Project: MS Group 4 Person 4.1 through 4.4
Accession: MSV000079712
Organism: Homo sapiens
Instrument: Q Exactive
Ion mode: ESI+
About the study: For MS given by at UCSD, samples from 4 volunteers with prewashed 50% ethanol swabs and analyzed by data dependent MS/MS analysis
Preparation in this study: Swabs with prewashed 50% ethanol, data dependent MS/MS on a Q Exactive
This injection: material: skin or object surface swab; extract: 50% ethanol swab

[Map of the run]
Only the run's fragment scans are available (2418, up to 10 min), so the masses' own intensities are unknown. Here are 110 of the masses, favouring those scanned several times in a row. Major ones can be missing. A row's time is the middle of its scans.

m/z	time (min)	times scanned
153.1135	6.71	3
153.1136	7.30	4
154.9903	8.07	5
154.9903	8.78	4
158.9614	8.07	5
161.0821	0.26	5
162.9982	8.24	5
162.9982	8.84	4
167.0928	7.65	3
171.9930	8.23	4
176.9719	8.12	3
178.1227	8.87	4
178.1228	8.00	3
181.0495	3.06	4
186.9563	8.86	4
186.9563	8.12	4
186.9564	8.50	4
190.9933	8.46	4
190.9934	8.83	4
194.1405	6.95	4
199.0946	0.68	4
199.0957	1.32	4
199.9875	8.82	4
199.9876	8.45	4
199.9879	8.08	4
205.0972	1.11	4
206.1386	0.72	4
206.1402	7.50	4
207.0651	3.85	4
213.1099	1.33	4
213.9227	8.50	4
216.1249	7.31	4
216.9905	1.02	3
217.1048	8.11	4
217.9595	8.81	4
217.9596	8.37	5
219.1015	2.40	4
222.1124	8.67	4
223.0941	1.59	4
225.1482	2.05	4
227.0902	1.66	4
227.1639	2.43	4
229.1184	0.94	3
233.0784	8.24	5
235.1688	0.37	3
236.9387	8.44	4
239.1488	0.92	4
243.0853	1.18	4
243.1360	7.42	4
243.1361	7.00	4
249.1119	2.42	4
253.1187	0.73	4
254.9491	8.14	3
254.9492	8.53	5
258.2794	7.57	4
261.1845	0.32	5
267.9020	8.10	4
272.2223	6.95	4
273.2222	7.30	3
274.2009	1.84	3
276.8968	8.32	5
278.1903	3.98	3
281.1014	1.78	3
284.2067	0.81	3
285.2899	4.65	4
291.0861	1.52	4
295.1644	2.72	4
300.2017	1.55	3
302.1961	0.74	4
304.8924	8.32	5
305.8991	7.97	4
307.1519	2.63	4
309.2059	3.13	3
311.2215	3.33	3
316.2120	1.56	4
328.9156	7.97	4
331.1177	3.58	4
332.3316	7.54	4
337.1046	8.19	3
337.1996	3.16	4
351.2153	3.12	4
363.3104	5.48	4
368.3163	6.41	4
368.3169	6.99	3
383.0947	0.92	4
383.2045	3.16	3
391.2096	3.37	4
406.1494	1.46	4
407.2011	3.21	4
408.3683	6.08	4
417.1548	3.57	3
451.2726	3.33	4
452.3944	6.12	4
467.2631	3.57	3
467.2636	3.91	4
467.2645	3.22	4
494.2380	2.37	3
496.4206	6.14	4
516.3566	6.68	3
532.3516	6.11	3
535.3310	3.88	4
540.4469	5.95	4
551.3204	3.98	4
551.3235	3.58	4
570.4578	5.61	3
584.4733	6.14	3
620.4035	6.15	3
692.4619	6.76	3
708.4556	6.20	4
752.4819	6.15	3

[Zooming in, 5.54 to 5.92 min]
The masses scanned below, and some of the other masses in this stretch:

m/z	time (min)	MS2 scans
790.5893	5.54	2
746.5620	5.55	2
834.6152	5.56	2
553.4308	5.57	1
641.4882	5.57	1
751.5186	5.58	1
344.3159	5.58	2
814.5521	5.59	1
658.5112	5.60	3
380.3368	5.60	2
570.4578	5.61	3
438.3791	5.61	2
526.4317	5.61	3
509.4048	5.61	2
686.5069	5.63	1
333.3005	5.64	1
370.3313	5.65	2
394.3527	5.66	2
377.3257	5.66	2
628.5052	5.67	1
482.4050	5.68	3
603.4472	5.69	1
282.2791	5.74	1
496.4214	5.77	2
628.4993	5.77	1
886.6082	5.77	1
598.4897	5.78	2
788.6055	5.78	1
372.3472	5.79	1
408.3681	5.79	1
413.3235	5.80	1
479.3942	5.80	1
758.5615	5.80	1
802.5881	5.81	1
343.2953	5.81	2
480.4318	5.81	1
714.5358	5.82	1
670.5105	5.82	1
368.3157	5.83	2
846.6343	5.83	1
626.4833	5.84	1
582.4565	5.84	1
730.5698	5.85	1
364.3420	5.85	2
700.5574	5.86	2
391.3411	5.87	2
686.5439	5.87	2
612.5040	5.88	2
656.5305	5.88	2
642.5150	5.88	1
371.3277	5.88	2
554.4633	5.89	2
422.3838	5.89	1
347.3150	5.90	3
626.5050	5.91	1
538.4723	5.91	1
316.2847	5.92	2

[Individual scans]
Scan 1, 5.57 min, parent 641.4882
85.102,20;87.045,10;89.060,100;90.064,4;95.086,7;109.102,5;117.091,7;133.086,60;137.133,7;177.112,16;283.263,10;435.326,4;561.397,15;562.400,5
Fragments with one fitting formula: 137.133 C10H17+, 133.086 C6H13O3+, 117.091 C6H13O2+, 109.102 C8H13+, 95.086 C7H11+, 89.060 C4H9O2+, 87.045 C4H7O2+, 85.102 C6H13+. Possible markers: 133.086 (polyethylene glycol unit), 89.060 (polyethylene glycol unit).

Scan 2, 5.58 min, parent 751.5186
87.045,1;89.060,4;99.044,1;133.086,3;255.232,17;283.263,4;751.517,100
Ion C37H76NaO13+, likely [M+Na]+ of C37H76O13; structure open. This ion alone may not settle the call. (p = 0.72).
Peak formulas, by exact mass:
- 751.517 C37H76NaO13+ precursor
- 283.263 C18H35O2+
- 255.232 C16H31O2+
- 133.086 C6H13O3+
- 99.044 C5H7O2+
- 89.060 C4H9O2+
- 87.045 C4H7O2+

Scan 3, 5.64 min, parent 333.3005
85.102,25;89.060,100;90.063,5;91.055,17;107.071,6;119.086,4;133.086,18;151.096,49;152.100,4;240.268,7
[M+H]+ of C19H40O4; a weak lead is 2-[2-(2-tridecoxyethoxy)ethoxy]ethanol, CCCCCCCCCCCCCOCCOCCOCCO or something close to it. (p = 0.63). Likely class: Organooxygen compounds.
Peak formulas, by exact mass:
- 151.096 C6H15O4+
- 119.086 C9H11+
- 107.071 C4H11O3+
- 91.055 C7H7+
- 85.102 C6H13+

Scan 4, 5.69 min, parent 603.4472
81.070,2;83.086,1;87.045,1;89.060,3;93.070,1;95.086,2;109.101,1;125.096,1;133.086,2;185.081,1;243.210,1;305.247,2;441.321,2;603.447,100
Candidate ion formulas, none certain: C33H63O9+, score 0.56. If right, neutral C33H62O9, [M+H]+. Under C33H63O9+: assigned product ions: 441.321 C25H45O6+, 305.247 C20H33O2+, 243.210 C18H27+, 185.081 C9H13O4+, 125.096 C8H13O+, 109.101 C8H13+, 95.086 C7H11+, 93.070 C7H9+, 87.045 C4H7O2+, 83.086 C6H11+, 81.070 C6H9+.

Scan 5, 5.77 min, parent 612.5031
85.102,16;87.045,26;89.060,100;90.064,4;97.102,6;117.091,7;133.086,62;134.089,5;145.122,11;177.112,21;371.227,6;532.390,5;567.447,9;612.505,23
[M+NH4]+ of C32H66O9; a weak lead is CCCCCCCCCCCCCCCCOCCOCCOCCOCCOCCOCCOCCOCCO or something close to it. (p = 0.52). Likely class: Organooxygen compounds.
Possible structures for C32H66O9 [M+NH4]+ (probability):
- 0.39 CCCCCCCCCCCCCCCCOCCOCCOCCOCCOCCOCCOCCOCCO
- 0.61 other
Peak formulas, by exact mass:
- 612.505 C32H70NO9+ precursor
- 567.447 C30H63O9+ (loss of C2H7N)
- 371.227 C16H35O9+
- 145.122 C8H17O2+
- 117.091 C6H13O2+
- 97.102 C7H13+
- 87.045 C4H7O2+
- 85.102 C6H13+

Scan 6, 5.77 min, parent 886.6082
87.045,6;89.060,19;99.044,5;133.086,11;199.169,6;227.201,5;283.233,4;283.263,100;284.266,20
Tentative composition C42H89NNaO16+. This ion alone may not settle the call. (p = 0.63).
Peak formulas, by exact mass:
- 283.263 C18H35O2+
- 227.201 C14H27O2+
- 199.169 C12H23O2+
- 133.086 C6H13O3+
- 99.044 C5H7O2+
- 89.060 C4H9O2+
- 87.045 C4H7O2+

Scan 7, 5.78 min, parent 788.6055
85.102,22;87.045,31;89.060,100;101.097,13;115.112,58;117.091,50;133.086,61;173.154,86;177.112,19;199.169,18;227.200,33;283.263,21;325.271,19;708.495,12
Tentative composition C40H86NO13+. (p = 0.74).
Peak formulas, by exact mass:
- 283.263 C18H35O2+
- 227.200 C14H27O2+
- 199.169 C12H23O2+
- 177.112 C8H17O4+
- 173.154 C10H21O2+
- 133.086 C6H13O3+
- 117.091 C6H13O2+
- 115.112 C7H15O+
- 101.097 C6H13O+
- 89.060 C4H9O2+
- 87.045 C4H7O2+
- 85.102 C6H13+

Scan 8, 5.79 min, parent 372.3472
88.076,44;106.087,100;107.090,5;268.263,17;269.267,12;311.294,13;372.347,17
[M+H]+ of C22H45NO3; a weak lead is N,N-bis(2-hydroxyethyl)octadecanamide, CCCCCCCCCCCCCCCCCC(=O)N(CCO)CCO or something close to it. (p = 0.68). Likely class: Fatty Acyls.
Peak formulas, by exact mass:
- 372.347 C22H46NO3+ precursor
- 311.294 C20H39O2+ (loss of C2H7NO)
- 268.263 C17H34NO+
- 106.087 C4H12NO2+
- 88.076 C4H10NO+

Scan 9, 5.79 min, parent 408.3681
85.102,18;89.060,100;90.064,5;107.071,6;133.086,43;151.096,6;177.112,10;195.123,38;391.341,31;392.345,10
[M+NH4]+ of C22H46O5; a weak lead is 2-[2-[2-(2-tetradecoxyethoxy)ethoxy]ethoxy]ethanol, CCCCCCCCCCCCCCOCCOCCOCCOCCO or something close to it. (p = 0.69). Likely class: Organooxygen compounds.
Peak formulas, by exact mass:
- 391.341 C22H47O5+ (loss of NH3)
- 195.123 C8H19O5+
- 151.096 C6H15O4+
- 107.071 C4H11O3+
- 85.102 C6H13+

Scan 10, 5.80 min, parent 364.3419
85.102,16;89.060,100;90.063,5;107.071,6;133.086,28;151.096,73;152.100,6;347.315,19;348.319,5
[M+NH4]+ of C20H42O4; a weak lead is 2-[2-(2-tetradecoxyethoxy)ethoxy]ethanol, CCCCCCCCCCCCCCOCCOCCOCCO or something close to it. (p = 0.61). Likely class: Organooxygen compounds.
Peak formulas, by exact mass:
- 347.315 C20H43O4+ (loss of NH3)
- 151.096 C6H15O4+
- 107.071 C4H11O3+
- 85.102 C6H13+

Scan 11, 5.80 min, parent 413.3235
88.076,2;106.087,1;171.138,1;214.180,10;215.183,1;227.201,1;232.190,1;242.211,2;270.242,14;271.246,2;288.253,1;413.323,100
Appears at about the same time as scan 9, and the two masses fit one molecule, C22H46O5, as [M+NH4]+ there and [M+Na]+ here. The ion is then C22H46NaO5+.

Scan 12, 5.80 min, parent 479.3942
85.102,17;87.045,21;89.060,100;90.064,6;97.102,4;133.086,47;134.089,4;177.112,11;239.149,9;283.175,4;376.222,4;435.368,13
[M+H]+ of C26H54O7; a weak lead is 3,6,9,12,15,18-Hexaoxadotriacontan-1-ol, CCCCCCCCCCCCCCOCCOCCOCCOCCOCCOCCO or something close to it. (p = 0.56). Likely class: Organooxygen compounds.
Peak formulas, by exact mass:
- 435.368 C24H51O6+ (loss of C2H4O)
- 283.175 C12H27O7+
- 239.149 C10H23O6+
- 97.102 C7H13+
- 87.045 C4H7O2+
- 85.102 C6H13+

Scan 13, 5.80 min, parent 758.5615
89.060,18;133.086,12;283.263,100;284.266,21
[M+NH4]+ of C38H76O13; probably CCCCCCCCCCCCCCCC(=O)OCCOCCOCCOCCOCCOCCOCCOCCOCCOCCOCCO or a near isomer. (p = 0.72). Likely class: Fatty Acyls.
Peak formulas, by exact mass:
- 283.263 C18H35O2+
- 133.086 C6H13O3+
- 89.060 C4H9O2+

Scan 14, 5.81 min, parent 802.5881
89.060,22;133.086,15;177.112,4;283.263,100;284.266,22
[M+NH4]+ of C40H80O14; probably CCCCCCCCCCCCCCCC(=O)OCCOCCOCCOCCOCCOCCOCCOCCOCCOCCOCCOCCO or a near isomer. (p = 0.72). Likely class: Fatty Acyls.
Peak formulas, by exact mass:
- 283.263 C18H35O2+
- 177.112 C8H17O4+
- 133.086 C6H13O3+
- 89.060 C4H9O2+

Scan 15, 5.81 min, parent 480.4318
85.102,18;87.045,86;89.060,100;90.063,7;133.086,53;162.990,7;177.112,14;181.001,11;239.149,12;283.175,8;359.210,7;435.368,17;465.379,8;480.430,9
Fragments with one fitting formula: 133.086 C6H13O3+, 89.060 C4H9O2+, 87.045 C4H7O2+, 85.102 C6H13+. Possible markers: 133.086 (polyethylene glycol unit), 89.060 (polyethylene glycol unit).

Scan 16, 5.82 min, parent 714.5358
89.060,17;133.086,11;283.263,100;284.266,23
[M+NH4]+ of C36H72O12; probably CCCCCCCCCCCCCCCC(=O)OCCOCCOCCOCCOCCOCCOCCOCCOCCOCCO or a near isomer. (p = 0.74). Likely class: Fatty Acyls.
Peak formulas, by exact mass:
- 283.263 C18H35O2+
- 133.086 C6H13O3+
- 89.060 C4H9O2+

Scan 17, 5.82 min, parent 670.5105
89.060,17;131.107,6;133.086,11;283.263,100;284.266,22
[M+NH4]+ of C34H68O11; probably CCCCCCCCCCCCCCCC(=O)OCCOCCOCCOCCOCCOCCOCCOCCOCCO or a near isomer. (p = 0.73). Likely class: Fatty Acyls.
Peak formulas, by exact mass:
- 283.263 C18H35O2+
- 133.086 C6H13O3+
- 131.107 C7H15O2+
- 89.060 C4H9O2+

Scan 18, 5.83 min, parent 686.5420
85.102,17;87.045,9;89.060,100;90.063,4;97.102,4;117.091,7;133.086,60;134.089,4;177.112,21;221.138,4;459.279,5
[M+NH4]+ of C35H72O11; a weak lead is CCCCCCCCCCCCCCCOCCOCCOCCOCCOCCOCCOCCOCCOCCOCCO or something close to it. (p = 0.52). Likely class: Organooxygen compounds.
Possible structures for C35H72O11 [M+NH4]+ (probability):
- 0.40 CCCCCCCCCCCCCCCOCCOCCOCCOCCOCCOCCOCCOCCOCCOCCO
- 0.60 other
Peak formulas, by exact mass:
- 459.279 C20H43O11+
- 221.138 C10H21O5+
- 177.112 C8H17O4+
- 133.086 C6H13O3+
- 117.091 C6H13O2+
- 97.102 C7H13+
- 89.060 C4H9O2+
- 87.045 C4H7O2+
- 85.102 C6H13+

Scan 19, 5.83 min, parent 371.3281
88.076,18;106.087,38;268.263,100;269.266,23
Fragments with one fitting formula: 106.087 C4H12NO2+, 88.076 C4H10NO+. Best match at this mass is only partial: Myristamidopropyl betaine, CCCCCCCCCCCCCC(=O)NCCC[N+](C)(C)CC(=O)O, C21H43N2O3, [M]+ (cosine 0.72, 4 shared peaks). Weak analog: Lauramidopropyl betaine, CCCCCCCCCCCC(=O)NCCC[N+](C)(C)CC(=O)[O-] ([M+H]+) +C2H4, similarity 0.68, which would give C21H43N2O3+.

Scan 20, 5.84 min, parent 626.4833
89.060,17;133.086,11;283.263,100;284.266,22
[M+NH4]+ of C32H64O10; probably CCCCCCCCCCCCCCCC(=O)OCCOCCOCCOCCOCCOCCOCCOCCO or a near isomer. (p = 0.79). Likely class: Fatty Acyls.
Peak formulas, by exact mass:
- 283.263 C18H35O2+
- 133.086 C6H13O3+
- 89.060 C4H9O2+

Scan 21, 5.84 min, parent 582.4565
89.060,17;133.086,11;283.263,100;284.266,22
[M+NH4]+ of C30H60O9; probably CCCCCCCCCCCCCCCC(=O)OCCOCCOCCOCCOCCOCCOCCO or a near isomer. (p = 0.75). Likely class: Fatty Acyls.
Peak formulas, by exact mass:
- 283.263 C18H35O2+
- 133.086 C6H13O3+
- 89.060 C4H9O2+

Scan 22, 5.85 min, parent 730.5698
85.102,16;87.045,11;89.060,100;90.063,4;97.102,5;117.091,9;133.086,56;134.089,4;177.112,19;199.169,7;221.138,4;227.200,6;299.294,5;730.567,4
[M+NH4]+ of C37H76O12; a weak lead is CCCCCCCCCCCCCCCOCCOCCOCCOCCOCCOCCOCCOCCOCCOCCOCCO or something close to it. (p = 0.52). Likely class: Organooxygen compounds.
Possible structures for C37H76O12 [M+NH4]+ (probability):
- 0.41 CCCCCCCCCCCCCCCOCCOCCOCCOCCOCCOCCOCCOCCOCCOCCOCCO
- 0.59 other
Peak formulas, by exact mass:
- 730.567 C37H80NO12+ precursor
- 299.294 C19H39O2+
- 227.200 C14H27O2+
- 221.138 C10H21O5+
- 199.169 C12H23O2+
- 177.112 C8H17O4+
- 133.086 C6H13O3+
- 117.091 C6H13O2+
- 97.102 C7H13+
- 89.060 C4H9O2+
- 87.045 C4H7O2+
- 85.102 C6H13+

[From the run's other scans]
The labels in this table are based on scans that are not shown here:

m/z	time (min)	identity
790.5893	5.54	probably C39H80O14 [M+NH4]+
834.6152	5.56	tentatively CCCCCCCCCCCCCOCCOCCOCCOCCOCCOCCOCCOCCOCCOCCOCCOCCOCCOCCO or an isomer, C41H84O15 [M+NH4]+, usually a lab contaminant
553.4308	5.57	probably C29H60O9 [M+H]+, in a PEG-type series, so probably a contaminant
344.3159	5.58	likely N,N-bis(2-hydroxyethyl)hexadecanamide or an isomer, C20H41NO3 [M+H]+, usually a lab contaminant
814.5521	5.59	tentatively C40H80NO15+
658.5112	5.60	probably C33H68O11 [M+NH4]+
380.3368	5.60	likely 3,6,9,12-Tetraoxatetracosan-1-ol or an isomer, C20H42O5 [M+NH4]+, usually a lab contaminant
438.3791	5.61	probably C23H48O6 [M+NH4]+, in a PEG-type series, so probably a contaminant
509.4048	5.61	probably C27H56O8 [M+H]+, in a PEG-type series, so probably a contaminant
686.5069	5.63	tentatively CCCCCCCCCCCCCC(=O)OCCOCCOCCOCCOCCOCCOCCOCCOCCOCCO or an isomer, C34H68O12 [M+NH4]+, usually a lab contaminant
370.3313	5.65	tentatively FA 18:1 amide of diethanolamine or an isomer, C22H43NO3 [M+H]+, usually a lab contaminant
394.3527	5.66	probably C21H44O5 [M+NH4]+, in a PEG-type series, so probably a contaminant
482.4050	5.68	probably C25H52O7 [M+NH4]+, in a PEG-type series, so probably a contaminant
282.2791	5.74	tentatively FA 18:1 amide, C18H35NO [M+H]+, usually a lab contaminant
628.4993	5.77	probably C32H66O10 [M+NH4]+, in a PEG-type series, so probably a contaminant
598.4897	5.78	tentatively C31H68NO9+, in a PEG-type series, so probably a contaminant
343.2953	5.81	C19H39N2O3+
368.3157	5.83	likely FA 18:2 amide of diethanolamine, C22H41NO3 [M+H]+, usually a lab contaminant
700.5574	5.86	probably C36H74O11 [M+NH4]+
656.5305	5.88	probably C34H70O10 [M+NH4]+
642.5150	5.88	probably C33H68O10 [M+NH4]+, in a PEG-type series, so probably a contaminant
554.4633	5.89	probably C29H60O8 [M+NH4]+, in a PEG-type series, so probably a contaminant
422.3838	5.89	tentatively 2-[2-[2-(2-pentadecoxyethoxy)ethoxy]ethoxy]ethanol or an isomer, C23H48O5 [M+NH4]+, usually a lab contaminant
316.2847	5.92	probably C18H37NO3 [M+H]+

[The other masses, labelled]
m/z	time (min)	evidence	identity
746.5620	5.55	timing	probably [M+NH4]+ of the molecule that gives 751.5186 (C37H76O13)
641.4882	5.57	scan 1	unassigned
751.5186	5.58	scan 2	probably C37H76O13 [M+Na]+
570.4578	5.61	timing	probably [M+NH4]+ of the molecule that gives 553.4308 (C29H60O9), in a PEG-type series, so probably a contaminant
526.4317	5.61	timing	probably [M+NH4]+ of the molecule that gives 509.4048 (C27H56O8), in a PEG-type series, so probably a contaminant
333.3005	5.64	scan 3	tentatively 2-[2-(2-tridecoxyethoxy)ethoxy]ethanol or an isomer, C19H40O4 [M+H]+, usually a lab contaminant
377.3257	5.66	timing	probably [M+H]+ of the molecule that gives 394.3527 (C21H44O5), in a PEG-type series, so probably a contaminant
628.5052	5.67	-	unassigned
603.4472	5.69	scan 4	unassigned
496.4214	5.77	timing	probably [M+NH4]+ of the molecule that gives 479.3942 (tentatively 3,6,9,12,15,18-Hexaoxadotriacontan-1-ol or an isomer), usually a lab contaminant
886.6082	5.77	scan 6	tentatively C42H89NNaO16+
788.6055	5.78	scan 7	tentatively C40H86NO13+
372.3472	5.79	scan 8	tentatively N,N-bis(2-hydroxyethyl)octadecanamide or an isomer, C22H45NO3 [M+H]+, usually a lab contaminant
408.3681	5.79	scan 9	tentatively 2-[2-[2-(2-tetradecoxyethoxy)ethoxy]ethoxy]ethanol or an isomer, C22H46O5 [M+NH4]+, usually a lab contaminant
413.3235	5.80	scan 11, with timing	probably [M+Na]+ of the molecule that gives 408.3681 (C22H46O5), usually a lab contaminant
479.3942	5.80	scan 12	tentatively 3,6,9,12,15,18-Hexaoxadotriacontan-1-ol or an isomer, C26H54O7 [M+H]+, usually a lab contaminant
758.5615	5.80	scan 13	likely CCCCCCCCCCCCCCCC(=O)OCCOCCOCCOCCOCCOCCOCCOCCOCCOCCOCCO or an isomer, C38H76O13 [M+NH4]+, usually a lab contaminant
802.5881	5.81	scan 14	likely CCCCCCCCCCCCCCCC(=O)OCCOCCOCCOCCOCCOCCOCCOCCOCCOCCOCCOCCO or an isomer, C40H80O14 [M+NH4]+, usually a lab contaminant
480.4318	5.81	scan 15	unassigned
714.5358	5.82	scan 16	likely CCCCCCCCCCCCCCCC(=O)OCCOCCOCCOCCOCCOCCOCCOCCOCCOCCO or an isomer, C36H72O12 [M+NH4]+, usually a lab contaminant
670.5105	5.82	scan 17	likely CCCCCCCCCCCCCCCC(=O)OCCOCCOCCOCCOCCOCCOCCOCCOCCO or an isomer, C34H68O11 [M+NH4]+, usually a lab contaminant
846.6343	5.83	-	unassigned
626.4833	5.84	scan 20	likely CCCCCCCCCCCCCCCC(=O)OCCOCCOCCOCCOCCOCCOCCOCCO or an isomer, C32H64O10 [M+NH4]+, usually a lab contaminant
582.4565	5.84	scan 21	likely CCCCCCCCCCCCCCCC(=O)OCCOCCOCCOCCOCCOCCOCCO or an isomer, C30H60O9 [M+NH4]+, usually a lab contaminant
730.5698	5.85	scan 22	tentatively CCCCCCCCCCCCCCCOCCOCCOCCOCCOCCOCCOCCOCCOCCOCCOCCO or an isomer, C37H76O12 [M+NH4]+, usually a lab contaminant
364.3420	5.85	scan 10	tentatively 2-[2-(2-tetradecoxyethoxy)ethoxy]ethanol or an isomer, C20H42O4 [M+NH4]+, usually a lab contaminant
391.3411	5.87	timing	probably [M+H]+ of the molecule that gives 408.3681 (C22H46O5), usually a lab contaminant
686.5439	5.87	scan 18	tentatively CCCCCCCCCCCCCCCOCCOCCOCCOCCOCCOCCOCCOCCOCCOCCO or an isomer, C35H72O11 [M+NH4]+, usually a lab contaminant
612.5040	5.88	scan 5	tentatively CCCCCCCCCCCCCCCCOCCOCCOCCOCCOCCOCCOCCOCCO or an isomer, C32H66O9 [M+NH4]+, usually a lab contaminant
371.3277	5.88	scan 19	unassigned
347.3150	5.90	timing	probably [M+H]+ of the molecule that gives 364.3420 (tentatively 2-[2-(2-tetradecoxyethoxy)ethoxy]ethanol or an isomer), usually a lab contaminant
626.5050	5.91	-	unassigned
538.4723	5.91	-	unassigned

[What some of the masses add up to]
- At 5.57 min, 2 masses probably come from one molecule, C29H60O9, in a PEG-type series, so probably a contaminant: 553.4308 [M+H]+ and 570.4578 [M+NH4]+.
- At 5.58 min, 2 masses probably come from one molecule, C37H76O13: 751.5186 [M+Na]+ and 746.5620 [M+NH4]+.
- At 5.61 min, 2 masses probably come from one molecule, C27H56O8, in a PEG-type series, so probably a contaminant: 509.4048 [M+H]+ and 526.4317 [M+NH4]+.
- At 5.66 min, 2 masses probably come from one molecule, C21H44O5, in a PEG-type series, so probably a contaminant: 394.3527 [M+NH4]+ and 377.3257 [M+H]+.
- At 5.79 min, 3 masses probably come from one molecule, tentatively 2-[2-[2-(2-tetradecoxyethoxy)ethoxy]ethoxy]ethanol or an isomer (C22H46O5), usually a lab contaminant: 408.3681 [M+NH4]+, 391.3411 [M+H]+ and 413.3235 [M+Na]+.
- At 5.80 min, 2 masses probably come from one molecule, tentatively 3,6,9,12,15,18-Hexaoxadotriacontan-1-ol or an isomer (C26H54O7), usually a lab contaminant: 479.3942 [M+H]+ and 496.4214 [M+NH4]+.
- At 5.85 min, 2 masses probably come from one molecule, tentatively 2-[2-(2-tetradecoxyethoxy)ethoxy]ethanol or an isomer (C20H42O4), usually a lab contaminant: 364.3420 [M+NH4]+ and 347.3150 [M+H]+.